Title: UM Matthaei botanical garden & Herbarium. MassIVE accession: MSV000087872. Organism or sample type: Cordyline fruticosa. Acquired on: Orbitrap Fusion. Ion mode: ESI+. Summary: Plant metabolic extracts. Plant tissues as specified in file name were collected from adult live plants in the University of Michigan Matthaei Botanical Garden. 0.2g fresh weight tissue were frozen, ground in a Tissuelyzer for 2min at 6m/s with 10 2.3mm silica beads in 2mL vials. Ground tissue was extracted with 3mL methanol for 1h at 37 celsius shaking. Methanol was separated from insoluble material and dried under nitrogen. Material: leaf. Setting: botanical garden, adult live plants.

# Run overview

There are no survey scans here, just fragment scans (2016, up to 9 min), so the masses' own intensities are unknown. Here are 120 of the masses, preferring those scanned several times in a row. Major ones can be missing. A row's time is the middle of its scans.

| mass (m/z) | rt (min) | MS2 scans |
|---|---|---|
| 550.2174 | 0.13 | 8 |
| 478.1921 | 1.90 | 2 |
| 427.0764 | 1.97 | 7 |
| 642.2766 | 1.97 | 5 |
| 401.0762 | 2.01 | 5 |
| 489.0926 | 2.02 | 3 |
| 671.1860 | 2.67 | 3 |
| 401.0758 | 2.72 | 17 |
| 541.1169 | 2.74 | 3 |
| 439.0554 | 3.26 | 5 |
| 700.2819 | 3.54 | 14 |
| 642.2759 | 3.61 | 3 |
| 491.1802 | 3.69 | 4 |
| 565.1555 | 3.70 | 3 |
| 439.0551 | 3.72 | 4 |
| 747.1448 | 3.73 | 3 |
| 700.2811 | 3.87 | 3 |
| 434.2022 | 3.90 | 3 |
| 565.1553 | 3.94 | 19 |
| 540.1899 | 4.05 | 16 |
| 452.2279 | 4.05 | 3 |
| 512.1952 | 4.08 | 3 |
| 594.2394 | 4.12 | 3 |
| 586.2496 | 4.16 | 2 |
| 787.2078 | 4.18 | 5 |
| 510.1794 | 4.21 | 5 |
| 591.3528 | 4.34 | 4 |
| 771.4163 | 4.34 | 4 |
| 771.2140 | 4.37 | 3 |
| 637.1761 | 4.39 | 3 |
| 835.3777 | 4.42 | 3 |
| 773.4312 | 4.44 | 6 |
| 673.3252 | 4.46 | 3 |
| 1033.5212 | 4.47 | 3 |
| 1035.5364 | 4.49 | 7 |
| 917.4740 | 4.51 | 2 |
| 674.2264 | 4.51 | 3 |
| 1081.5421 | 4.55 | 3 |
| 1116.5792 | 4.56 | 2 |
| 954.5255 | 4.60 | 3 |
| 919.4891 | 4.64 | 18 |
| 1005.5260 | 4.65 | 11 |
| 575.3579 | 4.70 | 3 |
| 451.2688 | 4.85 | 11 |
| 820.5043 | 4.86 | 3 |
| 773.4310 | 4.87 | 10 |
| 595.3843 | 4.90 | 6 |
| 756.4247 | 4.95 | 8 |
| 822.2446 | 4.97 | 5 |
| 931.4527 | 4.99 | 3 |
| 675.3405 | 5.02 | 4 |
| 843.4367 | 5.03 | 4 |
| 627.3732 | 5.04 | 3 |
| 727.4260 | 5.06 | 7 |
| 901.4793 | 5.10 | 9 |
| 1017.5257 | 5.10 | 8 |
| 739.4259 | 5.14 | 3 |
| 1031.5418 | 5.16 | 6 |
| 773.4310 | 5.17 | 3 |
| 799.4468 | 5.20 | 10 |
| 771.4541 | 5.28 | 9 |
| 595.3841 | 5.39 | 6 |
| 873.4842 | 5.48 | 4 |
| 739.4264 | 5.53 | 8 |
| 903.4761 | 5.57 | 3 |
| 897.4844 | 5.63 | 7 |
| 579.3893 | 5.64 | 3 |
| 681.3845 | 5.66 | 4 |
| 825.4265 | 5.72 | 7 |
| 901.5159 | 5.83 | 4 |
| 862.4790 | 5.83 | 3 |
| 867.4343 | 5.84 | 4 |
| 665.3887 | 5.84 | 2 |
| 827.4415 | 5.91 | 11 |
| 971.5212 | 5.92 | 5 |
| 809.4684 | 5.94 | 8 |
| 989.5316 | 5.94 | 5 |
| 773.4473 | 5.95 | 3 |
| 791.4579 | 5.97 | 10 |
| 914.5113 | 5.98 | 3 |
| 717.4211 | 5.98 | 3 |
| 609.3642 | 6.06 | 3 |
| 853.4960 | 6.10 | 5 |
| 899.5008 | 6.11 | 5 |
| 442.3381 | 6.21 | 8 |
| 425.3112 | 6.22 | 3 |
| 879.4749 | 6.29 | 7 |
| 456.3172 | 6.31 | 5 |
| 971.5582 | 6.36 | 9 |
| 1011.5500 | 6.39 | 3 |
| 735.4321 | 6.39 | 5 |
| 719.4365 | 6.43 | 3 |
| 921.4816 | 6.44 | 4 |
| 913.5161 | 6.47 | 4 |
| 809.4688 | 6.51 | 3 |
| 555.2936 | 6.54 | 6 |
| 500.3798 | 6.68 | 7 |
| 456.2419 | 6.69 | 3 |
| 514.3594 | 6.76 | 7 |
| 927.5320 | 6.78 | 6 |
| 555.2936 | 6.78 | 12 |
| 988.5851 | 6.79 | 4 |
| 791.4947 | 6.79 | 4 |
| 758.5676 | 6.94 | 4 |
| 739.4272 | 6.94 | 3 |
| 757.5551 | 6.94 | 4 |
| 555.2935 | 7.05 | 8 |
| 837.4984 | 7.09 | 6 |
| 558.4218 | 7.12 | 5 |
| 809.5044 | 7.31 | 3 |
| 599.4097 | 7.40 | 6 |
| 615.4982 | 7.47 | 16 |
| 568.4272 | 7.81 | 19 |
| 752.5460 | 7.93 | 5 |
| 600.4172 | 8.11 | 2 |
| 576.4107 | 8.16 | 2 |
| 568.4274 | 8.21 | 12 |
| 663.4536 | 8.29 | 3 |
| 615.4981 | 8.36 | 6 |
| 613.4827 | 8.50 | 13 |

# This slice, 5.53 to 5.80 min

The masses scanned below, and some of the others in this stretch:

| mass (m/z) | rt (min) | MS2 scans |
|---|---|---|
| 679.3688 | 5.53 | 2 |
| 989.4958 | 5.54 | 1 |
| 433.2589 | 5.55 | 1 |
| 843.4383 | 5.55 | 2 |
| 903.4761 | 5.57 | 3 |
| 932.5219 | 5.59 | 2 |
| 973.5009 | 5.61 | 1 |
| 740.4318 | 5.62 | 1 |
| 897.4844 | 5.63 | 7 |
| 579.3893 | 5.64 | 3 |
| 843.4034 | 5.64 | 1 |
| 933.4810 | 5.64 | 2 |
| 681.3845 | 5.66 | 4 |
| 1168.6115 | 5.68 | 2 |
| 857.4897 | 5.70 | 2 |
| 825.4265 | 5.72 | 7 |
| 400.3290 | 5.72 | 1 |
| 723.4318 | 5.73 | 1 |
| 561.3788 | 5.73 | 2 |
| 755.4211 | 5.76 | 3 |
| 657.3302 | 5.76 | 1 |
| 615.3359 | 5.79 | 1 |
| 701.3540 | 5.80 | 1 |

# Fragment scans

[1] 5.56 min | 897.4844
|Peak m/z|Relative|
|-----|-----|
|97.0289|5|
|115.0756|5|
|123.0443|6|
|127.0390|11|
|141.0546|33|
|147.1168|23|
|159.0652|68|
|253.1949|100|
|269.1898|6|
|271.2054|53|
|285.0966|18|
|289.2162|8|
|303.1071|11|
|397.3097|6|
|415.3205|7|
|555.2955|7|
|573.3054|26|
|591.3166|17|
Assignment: Tentative composition C46H73O17+.
Assigned peaks: 97.0289 C5H5O2+; 115.0756 C6H11O2+; 123.0443 C7H7O2+; 141.0546 C7H9O3+; 147.1168 C11H15+; 159.0652 C7H11O4+; 253.1949 C19H25+; 269.1898 C19H25O+; 271.2054 C19H27O+; 285.0966 C13H17O7+; 289.2162 C19H29O2+; 303.1071 C13H19O8+; 397.3097 C27H41O2+; 415.3205 C27H43O3+; 555.2955 C32H43O8+; 573.3054 C32H45O9+; 591.3166 C32H47O10+

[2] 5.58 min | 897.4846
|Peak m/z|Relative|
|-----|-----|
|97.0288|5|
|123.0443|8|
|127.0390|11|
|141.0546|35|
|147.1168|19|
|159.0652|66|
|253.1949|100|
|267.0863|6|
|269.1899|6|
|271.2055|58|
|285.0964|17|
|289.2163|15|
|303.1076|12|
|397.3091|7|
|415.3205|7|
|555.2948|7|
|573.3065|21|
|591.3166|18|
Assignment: Tentative composition C46H73O17+.
Assigned peaks: 97.0288 C5H5O2+; 123.0443 C7H7O2+; 141.0546 C7H9O3+; 147.1168 C11H15+; 159.0652 C7H11O4+; 253.1949 C19H25+; 267.0863 C13H15O6+; 269.1899 C19H25O+; 271.2055 C19H27O+; 285.0964 C13H17O7+; 289.2163 C19H29O2+; 303.1076 C13H19O8+; 397.3091 C27H41O2+; 415.3205 C27H43O3+; 555.2948 C32H43O8+; 573.3065 C32H45O9+; 591.3166 C32H47O10+

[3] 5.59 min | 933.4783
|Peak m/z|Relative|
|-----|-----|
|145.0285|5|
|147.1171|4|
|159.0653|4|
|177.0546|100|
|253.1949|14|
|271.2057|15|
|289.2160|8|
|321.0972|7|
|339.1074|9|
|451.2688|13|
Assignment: Tentative composition C47H74NaO17+. This ion alone may not settle the call.
Assigned peaks: 145.0285 C9H5O2+; 147.1171 C11H15+; 177.0546 C10H9O3+; 253.1949 C19H25+; 271.2057 C19H27O+; 289.2160 C19H29O2+; 321.0972 C16H17O7+; 339.1074 C16H19O8+

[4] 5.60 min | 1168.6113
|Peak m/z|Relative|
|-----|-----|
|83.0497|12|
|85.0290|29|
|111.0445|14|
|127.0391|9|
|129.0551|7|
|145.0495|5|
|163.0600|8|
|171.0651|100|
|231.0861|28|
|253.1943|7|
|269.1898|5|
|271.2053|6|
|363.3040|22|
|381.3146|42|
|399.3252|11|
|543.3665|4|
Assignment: Ion C55H94NO25+, likely [M+NH4]+ of C55H90O25; structure open. Likely class: Steroids and steroid derivatives.
Assigned peaks: 83.0497 C5H7O+; 85.0290 C4H5O2+; 111.0445 C6H7O2+; 129.0551 C6H9O3+; 145.0495 C6H9O4+; 163.0600 C6H11O5+; 171.0651 C8H11O4+; 231.0861 C10H15O6+; 253.1943 C19H25+; 269.1898 C19H25O+; 271.2053 C19H27O+; 363.3040 C27H39+; 381.3146 C27H41O+; 399.3252 C27H43O2+

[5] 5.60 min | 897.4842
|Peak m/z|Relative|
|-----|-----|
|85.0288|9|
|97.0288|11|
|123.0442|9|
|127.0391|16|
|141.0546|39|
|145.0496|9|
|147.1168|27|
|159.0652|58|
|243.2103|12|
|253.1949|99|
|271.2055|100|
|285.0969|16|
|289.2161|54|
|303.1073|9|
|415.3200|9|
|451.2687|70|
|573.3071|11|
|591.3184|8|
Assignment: Tentative composition C46H73O17+.
Assigned peaks: 85.0288 C4H5O2+; 97.0288 C5H5O2+; 123.0442 C7H7O2+; 141.0546 C7H9O3+; 145.0496 C6H9O4+; 147.1168 C11H15+; 159.0652 C7H11O4+; 243.2103 C18H27+; 253.1949 C19H25+; 271.2055 C19H27O+; 285.0969 C13H17O7+; 289.2161 C19H29O2+; 303.1073 C13H19O8+; 415.3200 C27H43O3+; 451.2687 C25H39O7+; 573.3071 C32H45O9+; 591.3184 C32H47O10+

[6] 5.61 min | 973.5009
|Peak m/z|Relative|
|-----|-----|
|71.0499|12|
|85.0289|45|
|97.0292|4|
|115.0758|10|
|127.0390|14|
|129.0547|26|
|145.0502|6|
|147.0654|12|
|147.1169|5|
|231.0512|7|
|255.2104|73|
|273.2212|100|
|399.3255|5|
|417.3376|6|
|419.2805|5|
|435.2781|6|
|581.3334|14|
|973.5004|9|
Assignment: Tentative composition C48H77O20+.
Assigned peaks: 71.0499 C4H7O+; 85.0289 C4H5O2+; 115.0758 C6H11O2+; 129.0547 C6H9O3+; 145.0502 C6H9O4+; 147.0654 C6H11O4+; 147.1169 C11H15+; 231.0512 C9H11O7+; 255.2104 C19H27+; 273.2212 C19H29O+; 399.3255 C27H43O2+; 417.3376 C27H45O3+; 419.2805 C25H39O5+; 581.3334 C31H49O10+; 973.5004 C48H77O20+ (precursor)

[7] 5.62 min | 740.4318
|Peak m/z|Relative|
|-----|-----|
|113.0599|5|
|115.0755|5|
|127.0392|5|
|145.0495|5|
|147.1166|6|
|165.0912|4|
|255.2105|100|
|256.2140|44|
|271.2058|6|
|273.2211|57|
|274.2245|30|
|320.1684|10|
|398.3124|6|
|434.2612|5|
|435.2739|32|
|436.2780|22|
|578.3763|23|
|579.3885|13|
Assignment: Ion C39H63O13+, likely [M+H-H2O]+ of C39H64O14; structure open. Likely class: Steroids and steroid derivatives. The selected precursor is its M+1 isotope peak.

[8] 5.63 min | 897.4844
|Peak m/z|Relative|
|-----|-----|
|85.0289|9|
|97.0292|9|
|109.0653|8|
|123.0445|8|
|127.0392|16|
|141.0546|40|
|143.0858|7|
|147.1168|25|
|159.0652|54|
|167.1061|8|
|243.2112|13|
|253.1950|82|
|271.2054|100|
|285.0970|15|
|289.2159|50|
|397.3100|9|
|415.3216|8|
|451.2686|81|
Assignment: Tentative composition C46H73O17+.
Assigned peaks: 85.0289 C4H5O2+; 97.0292 C5H5O2+; 109.0653 C7H9O+; 123.0445 C7H7O2+; 141.0546 C7H9O3+; 143.0858 C11H11+; 147.1168 C11H15+; 159.0652 C7H11O4+; 167.1061 C10H15O2+; 243.2112 C18H27+; 253.1950 C19H25+; 271.2054 C19H27O+; 285.0970 C13H17O7+; 289.2159 C19H29O2+; 397.3100 C27H41O2+; 415.3216 C27H43O3+; 451.2686 C25H39O7+

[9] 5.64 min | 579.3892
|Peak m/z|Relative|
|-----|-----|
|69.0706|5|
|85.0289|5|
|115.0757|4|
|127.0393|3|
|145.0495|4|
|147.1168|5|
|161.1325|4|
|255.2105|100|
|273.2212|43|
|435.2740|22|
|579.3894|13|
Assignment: Putatively Timosaponin a1 (C33H54O8, [M+H]+): CC1CCC2(OC1)OC1CC3C4CCC5CC(OC6OC(CO)C(O)C(O)C6O)CCC5(C)C4CCC3(C)C1C2C Regioisomers cannot be ruled out by MS2. Class: Steroids and steroid derivatives.
Assigned peaks: 69.0706 C5H9+; 85.0289 C4H5O2+; 115.0757 C6H11O2+; 145.0495 C6H9O4+; 147.1168 C11H15+; 255.2105 C19H27+; 273.2212 C19H29O+; 435.2740 C25H39O6+; 579.3894 C33H55O8+ (precursor)

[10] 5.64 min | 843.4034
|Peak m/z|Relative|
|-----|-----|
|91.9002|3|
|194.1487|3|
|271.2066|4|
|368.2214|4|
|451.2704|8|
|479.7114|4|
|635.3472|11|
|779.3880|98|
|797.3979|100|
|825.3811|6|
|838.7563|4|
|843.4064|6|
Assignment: Neutral losses: CH2O2 to 797.3979, CH2O2 + H2O to 779.3880. Formula: undetermined. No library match.

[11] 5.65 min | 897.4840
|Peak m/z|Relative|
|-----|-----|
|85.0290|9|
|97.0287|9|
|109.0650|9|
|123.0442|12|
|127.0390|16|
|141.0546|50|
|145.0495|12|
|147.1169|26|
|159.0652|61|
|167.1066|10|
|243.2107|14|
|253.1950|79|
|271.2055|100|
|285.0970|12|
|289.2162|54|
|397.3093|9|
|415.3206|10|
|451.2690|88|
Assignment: Tentative composition C46H73O17+.
Assigned peaks: 85.0290 C4H5O2+; 97.0287 C5H5O2+; 109.0650 C7H9O+; 123.0442 C7H7O2+; 141.0546 C7H9O3+; 145.0495 C6H9O4+; 147.1169 C11H15+; 159.0652 C7H11O4+; 167.1066 C10H15O2+; 243.2107 C18H27+; 253.1950 C19H25+; 271.2055 C19H27O+; 285.0970 C13H17O7+; 289.2162 C19H29O2+; 397.3093 C27H41O2+; 415.3206 C27H43O3+; 451.2690 C25H39O7+

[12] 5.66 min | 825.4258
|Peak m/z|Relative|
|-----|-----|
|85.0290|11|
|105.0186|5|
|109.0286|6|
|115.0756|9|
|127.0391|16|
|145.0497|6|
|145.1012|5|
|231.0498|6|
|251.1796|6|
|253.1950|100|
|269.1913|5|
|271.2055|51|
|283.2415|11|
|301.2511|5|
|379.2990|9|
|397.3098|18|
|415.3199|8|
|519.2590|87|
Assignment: The ion is C42H65O16+.
Assigned peaks: 85.0290 C4H5O2+; 105.0186 C3H5O4+; 109.0286 C6H5O2+; 115.0756 C6H11O2+; 145.0497 C6H9O4+; 145.1012 C11H13+; 231.0498 C9H11O7+; 251.1796 C19H23+; 253.1950 C19H25+; 269.1913 C19H25O+; 271.2055 C19H27O+; 283.2415 C21H31+; 379.2990 C27H39O+; 397.3098 C27H41O2+; 415.3199 C27H43O3+; 519.2590 C28H39O9+

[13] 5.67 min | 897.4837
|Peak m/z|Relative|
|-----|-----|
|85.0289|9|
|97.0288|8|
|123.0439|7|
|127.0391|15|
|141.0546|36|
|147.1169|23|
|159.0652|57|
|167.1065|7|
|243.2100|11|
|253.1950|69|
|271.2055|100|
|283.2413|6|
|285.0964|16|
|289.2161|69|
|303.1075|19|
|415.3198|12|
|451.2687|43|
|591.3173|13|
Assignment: Tentative composition C46H73O17+.
Assigned peaks: 85.0289 C4H5O2+; 97.0288 C5H5O2+; 123.0439 C7H7O2+; 141.0546 C7H9O3+; 147.1169 C11H15+; 159.0652 C7H11O4+; 167.1065 C10H15O2+; 243.2100 C18H27+; 253.1950 C19H25+; 271.2055 C19H27O+; 283.2413 C21H31+; 285.0964 C13H17O7+; 289.2161 C19H29O2+; 303.1075 C13H19O8+; 415.3198 C27H43O3+; 451.2687 C25H39O7+; 591.3173 C32H47O10+

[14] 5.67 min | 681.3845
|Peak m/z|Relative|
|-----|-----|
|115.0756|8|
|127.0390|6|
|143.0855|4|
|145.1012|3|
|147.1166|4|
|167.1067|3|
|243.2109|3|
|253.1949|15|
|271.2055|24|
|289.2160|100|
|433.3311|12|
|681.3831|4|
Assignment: Ion C36H57O12+, likely [M+H]+ of C36H56O12; structure open. Likely class: Steroids and steroid derivatives.
Assigned peaks: 115.0756 C6H11O2+; 253.1949 C19H25+; 271.2055 C19H27O+; 289.2160 C19H29O2+; 433.3311 C27H45O4+; 681.3831 C36H57O12+ (precursor)

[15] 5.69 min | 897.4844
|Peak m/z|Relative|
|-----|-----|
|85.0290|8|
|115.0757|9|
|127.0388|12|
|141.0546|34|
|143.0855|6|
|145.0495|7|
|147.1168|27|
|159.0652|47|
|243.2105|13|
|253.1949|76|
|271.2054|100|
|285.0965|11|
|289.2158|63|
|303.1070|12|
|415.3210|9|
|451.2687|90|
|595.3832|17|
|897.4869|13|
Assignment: Tentative composition C46H73O17+.
Assigned peaks: 85.0290 C4H5O2+; 115.0757 C6H11O2+; 141.0546 C7H9O3+; 143.0855 C11H11+; 145.0495 C6H9O4+; 147.1168 C11H15+; 159.0652 C7H11O4+; 243.2105 C18H27+; 253.1949 C19H25+; 271.2054 C19H27O+; 285.0965 C13H17O7+; 289.2158 C19H29O2+; 303.1070 C13H19O8+; 415.3210 C27H43O3+; 451.2687 C25H39O7+; 595.3832 C33H55O9+; 897.4869 C46H73O17+ (precursor)

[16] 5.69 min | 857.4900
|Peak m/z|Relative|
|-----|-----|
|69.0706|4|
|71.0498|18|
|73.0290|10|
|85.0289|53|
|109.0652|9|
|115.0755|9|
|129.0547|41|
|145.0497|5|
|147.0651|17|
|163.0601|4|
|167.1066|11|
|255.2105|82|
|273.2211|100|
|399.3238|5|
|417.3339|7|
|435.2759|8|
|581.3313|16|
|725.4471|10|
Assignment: [M+H]+ of C44H72O16; a weak lead is CC1CCC2(OC1)OC1CC3C4CCC5CC(OC6OC(CO)C(OC7OC(C)C(O)C(O)C7O)C(O)C6OC6OCC(O)C(O)C6O)CCC5(C)C4CCC3(C)C1C2C or something close to it.
Assigned peaks: 69.0706 C5H9+; 71.0498 C4H7O+; 73.0290 C3H5O2+; 85.0289 C4H5O2+; 109.0652 C7H9O+; 115.0755 C6H11O2+; 129.0547 C6H9O3+; 145.0497 C6H9O4+; 147.0651 C6H11O4+; 163.0601 C6H11O5+; 167.1066 C10H15O2+; 255.2105 C19H27+; 273.2211 C19H29O+; 435.2759 C25H39O6+; 581.3313 C31H49O10+; 725.4471 C39H65O12+

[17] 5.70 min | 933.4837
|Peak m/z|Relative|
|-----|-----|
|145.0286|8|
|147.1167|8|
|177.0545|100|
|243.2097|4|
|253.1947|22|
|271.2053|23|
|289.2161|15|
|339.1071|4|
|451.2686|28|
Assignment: Tentative composition C47H74NaO17+. This ion alone may not settle the call.
Assigned peaks: 145.0286 C9H5O2+; 147.1167 C11H15+; 177.0545 C10H9O3+; 253.1947 C19H25+; 271.2053 C19H27O+; 289.2161 C19H29O2+

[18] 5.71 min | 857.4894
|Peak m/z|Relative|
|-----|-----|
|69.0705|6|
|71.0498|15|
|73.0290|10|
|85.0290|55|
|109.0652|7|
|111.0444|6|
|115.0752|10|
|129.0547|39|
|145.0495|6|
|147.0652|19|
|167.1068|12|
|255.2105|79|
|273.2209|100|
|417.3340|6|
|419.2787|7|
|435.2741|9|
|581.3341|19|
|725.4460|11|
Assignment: [M+H]+ of C44H72O16; a weak lead is CC1CCC2(OC1)OC1CC3C4CCC5CC(OC6OC(CO)C(OC7OC(C)C(O)C(O)C7O)C(O)C6OC6OCC(O)C(O)C6O)CCC5(C)C4CCC3(C)C1C2C or something close to it.
Assigned peaks: 69.0705 C5H9+; 71.0498 C4H7O+; 73.0290 C3H5O2+; 85.0290 C4H5O2+; 109.0652 C7H9O+; 111.0444 C6H7O2+; 115.0752 C6H11O2+; 129.0547 C6H9O3+; 145.0495 C6H9O4+; 147.0652 C6H11O4+; 167.1068 C10H15O2+; 255.2105 C19H27+; 273.2209 C19H29O+; 419.2787 C25H39O5+; 435.2741 C25H39O6+; 581.3341 C31H49O10+; 725.4460 C39H65O12+

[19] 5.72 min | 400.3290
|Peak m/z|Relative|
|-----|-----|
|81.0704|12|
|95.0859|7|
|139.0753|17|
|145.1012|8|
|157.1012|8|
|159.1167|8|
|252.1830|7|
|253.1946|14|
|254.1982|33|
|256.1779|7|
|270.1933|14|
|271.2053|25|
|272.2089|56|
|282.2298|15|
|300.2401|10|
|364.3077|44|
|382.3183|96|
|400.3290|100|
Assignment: Neutral losses: H2O to 382.3183, 2 H2O to 364.3077. Fragments with one fitting formula: 159.1167 C12H15+, 157.1012 C12H13+, 145.1012 C11H13+, 95.0859 C7H11+, 81.0704 C6H9+. Formula: undetermined. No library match.

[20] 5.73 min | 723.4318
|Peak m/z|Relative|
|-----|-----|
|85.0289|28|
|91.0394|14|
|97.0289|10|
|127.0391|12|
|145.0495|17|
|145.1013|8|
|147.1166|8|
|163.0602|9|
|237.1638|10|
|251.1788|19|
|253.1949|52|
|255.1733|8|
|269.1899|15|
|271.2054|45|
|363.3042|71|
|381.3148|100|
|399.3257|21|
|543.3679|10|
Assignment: The ion is C39H63O12+. Likely class: Steroids and steroid derivatives.
Assigned peaks: 85.0289 C4H5O2+; 91.0394 C3H7O3+; 97.0289 C5H5O2+; 145.0495 C6H9O4+; 145.1013 C11H13+; 147.1166 C11H15+; 163.0602 C6H11O5+; 237.1638 C18H21+; 251.1788 C19H23+; 253.1949 C19H25+; 255.1733 C18H23O+; 269.1899 C19H25O+; 271.2054 C19H27O+; 363.3042 C27H39+; 381.3148 C27H41O+; 399.3257 C27H43O2+; 543.3679 C33H51O6+

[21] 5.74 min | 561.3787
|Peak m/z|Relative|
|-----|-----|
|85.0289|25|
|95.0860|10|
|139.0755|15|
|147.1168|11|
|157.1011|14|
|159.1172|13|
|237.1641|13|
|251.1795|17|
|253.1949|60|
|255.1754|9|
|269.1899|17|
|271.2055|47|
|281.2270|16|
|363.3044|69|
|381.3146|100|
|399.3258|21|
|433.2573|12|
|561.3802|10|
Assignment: The ion is C33H53O7+. Likely class: Steroids and steroid derivatives.
Assigned peaks: 85.0289 C4H5O2+; 95.0860 C7H11+; 139.0755 C8H11O2+; 147.1168 C11H15+; 157.1011 C12H13+; 159.1172 C12H15+; 237.1641 C18H21+; 251.1795 C19H23+; 253.1949 C19H25+; 255.1754 C18H23O+; 269.1899 C19H25O+; 271.2055 C19H27O+; 281.2270 C21H29+; 363.3044 C27H39+; 381.3146 C27H41O+; 399.3258 C27H43O2+; 433.2573 C25H37O6+; 561.3802 C33H53O7+ (precursor)

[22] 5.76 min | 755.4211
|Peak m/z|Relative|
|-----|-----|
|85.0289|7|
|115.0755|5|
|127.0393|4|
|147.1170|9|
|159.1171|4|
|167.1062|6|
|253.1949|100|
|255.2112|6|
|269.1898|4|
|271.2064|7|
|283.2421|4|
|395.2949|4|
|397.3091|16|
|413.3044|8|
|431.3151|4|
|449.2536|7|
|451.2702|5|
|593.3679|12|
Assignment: Ion C39H63O14+, likely [M+H]+ of C39H62O14; structure open.
Assigned peaks: 85.0289 C4H5O2+; 115.0755 C6H11O2+; 147.1170 C11H15+; 159.1171 C12H15+; 167.1062 C10H15O2+; 253.1949 C19H25+; 255.2112 C19H27+; 271.2064 C19H27O+; 397.3091 C27H41O2+; 413.3044 C27H41O3+; 431.3151 C27H43O4+; 449.2536 C25H37O7+; 451.2702 C25H39O7+; 593.3679 C33H53O9+

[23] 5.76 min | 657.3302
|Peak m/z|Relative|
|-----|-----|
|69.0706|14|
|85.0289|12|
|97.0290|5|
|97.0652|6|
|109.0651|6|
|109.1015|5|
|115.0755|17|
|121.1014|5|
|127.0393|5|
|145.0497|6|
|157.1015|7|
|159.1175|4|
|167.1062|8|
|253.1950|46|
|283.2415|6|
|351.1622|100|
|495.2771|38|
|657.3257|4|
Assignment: Neutral losses: C6H10O5 to 495.2771. Ranked ion formulas (unconfirmed): C33H53O11S+ 0.53. Top candidate: [M+H]+ of C33H52O11S. Assuming C33H53O11S+: assigned product ions: 351.1622 C19H27O4S+, 283.2415 C21H31+, 253.1950 C19H25+, 167.1062 C10H15O2+, 157.1015 C12H13+, 145.0497 C6H9O4+, 121.1014 C9H13+, 115.0755 C6H11O2+, 109.1015 C8H13+, 109.0651 C7H9O+, 97.0652 C6H9O+, 97.0290 C5H5O2+, 85.0289 C4H5O2+, 69.0706 C5H9+. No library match.

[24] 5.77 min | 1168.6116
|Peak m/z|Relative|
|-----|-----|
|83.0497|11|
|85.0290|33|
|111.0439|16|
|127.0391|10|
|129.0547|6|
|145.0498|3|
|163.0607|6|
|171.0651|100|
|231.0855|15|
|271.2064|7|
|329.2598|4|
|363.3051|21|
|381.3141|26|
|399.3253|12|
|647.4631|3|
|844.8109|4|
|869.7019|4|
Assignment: Ion C55H94NO25+, likely [M+NH4]+ of C55H90O25; structure open. Likely class: Steroids and steroid derivatives.
Assigned peaks: 83.0497 C5H7O+; 85.0290 C4H5O2+; 111.0439 C6H7O2+; 129.0547 C6H9O3+; 163.0607 C6H11O5+; 171.0651 C8H11O4+; 231.0855 C10H15O6+; 271.2064 C19H27O+; 363.3051 C27H39+; 381.3141 C27H41O+; 399.3253 C27H43O2+

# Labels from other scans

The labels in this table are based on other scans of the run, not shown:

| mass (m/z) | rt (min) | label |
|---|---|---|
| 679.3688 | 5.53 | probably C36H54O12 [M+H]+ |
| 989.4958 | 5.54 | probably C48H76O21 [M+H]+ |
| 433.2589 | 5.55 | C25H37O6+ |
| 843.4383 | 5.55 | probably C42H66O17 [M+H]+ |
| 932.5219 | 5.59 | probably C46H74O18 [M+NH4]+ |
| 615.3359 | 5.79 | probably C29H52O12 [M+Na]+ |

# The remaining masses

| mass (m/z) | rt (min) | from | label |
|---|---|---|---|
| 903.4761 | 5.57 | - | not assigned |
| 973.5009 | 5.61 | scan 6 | tentatively C48H77O20+ |
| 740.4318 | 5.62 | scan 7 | perhaps an isotope peak of C39H63O13+ |
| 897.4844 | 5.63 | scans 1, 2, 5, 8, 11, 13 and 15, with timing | probably [M+H-H2O]+ of the molecule that gives 932.5219 (C46H74O18) |
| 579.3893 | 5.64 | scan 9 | putatively Timosaponin a1 or an isomer, C33H54O8 [M+H]+ |
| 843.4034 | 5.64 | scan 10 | not assigned |
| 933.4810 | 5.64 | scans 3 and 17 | tentatively C47H74NaO17+ |
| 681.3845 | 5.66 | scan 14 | probably C36H56O12 [M+H]+ |
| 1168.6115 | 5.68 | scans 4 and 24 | probably C55H90O25 [M+NH4]+ |
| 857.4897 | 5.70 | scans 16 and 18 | tentatively CC1CCC2(OC1)OC1CC3C4CCC5CC(OC6OC(CO)C(OC7OC(C)C(O)C(O)C7O)C(O)C6OC6OCC(O)C(O)C6O)CCC5(C)C4CCC3(C)C1C2C or an isomer, C44H72O16 [M+H]+ |
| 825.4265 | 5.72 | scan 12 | C42H65O16+ |
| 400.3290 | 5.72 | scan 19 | not assigned |
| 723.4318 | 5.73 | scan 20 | C39H63O12+ |
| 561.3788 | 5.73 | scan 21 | C33H53O7+ |
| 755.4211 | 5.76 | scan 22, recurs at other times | probably C39H62O14 [M+H]+ (perhaps background, or a peak's tail) |
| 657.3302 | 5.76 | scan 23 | not assigned |
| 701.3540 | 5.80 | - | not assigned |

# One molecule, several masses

- At 5.59 min, 2 masses probably come from one molecule, C46H74O18: 932.5219 [M+NH4]+ and 897.4844 [M+H-H2O]+.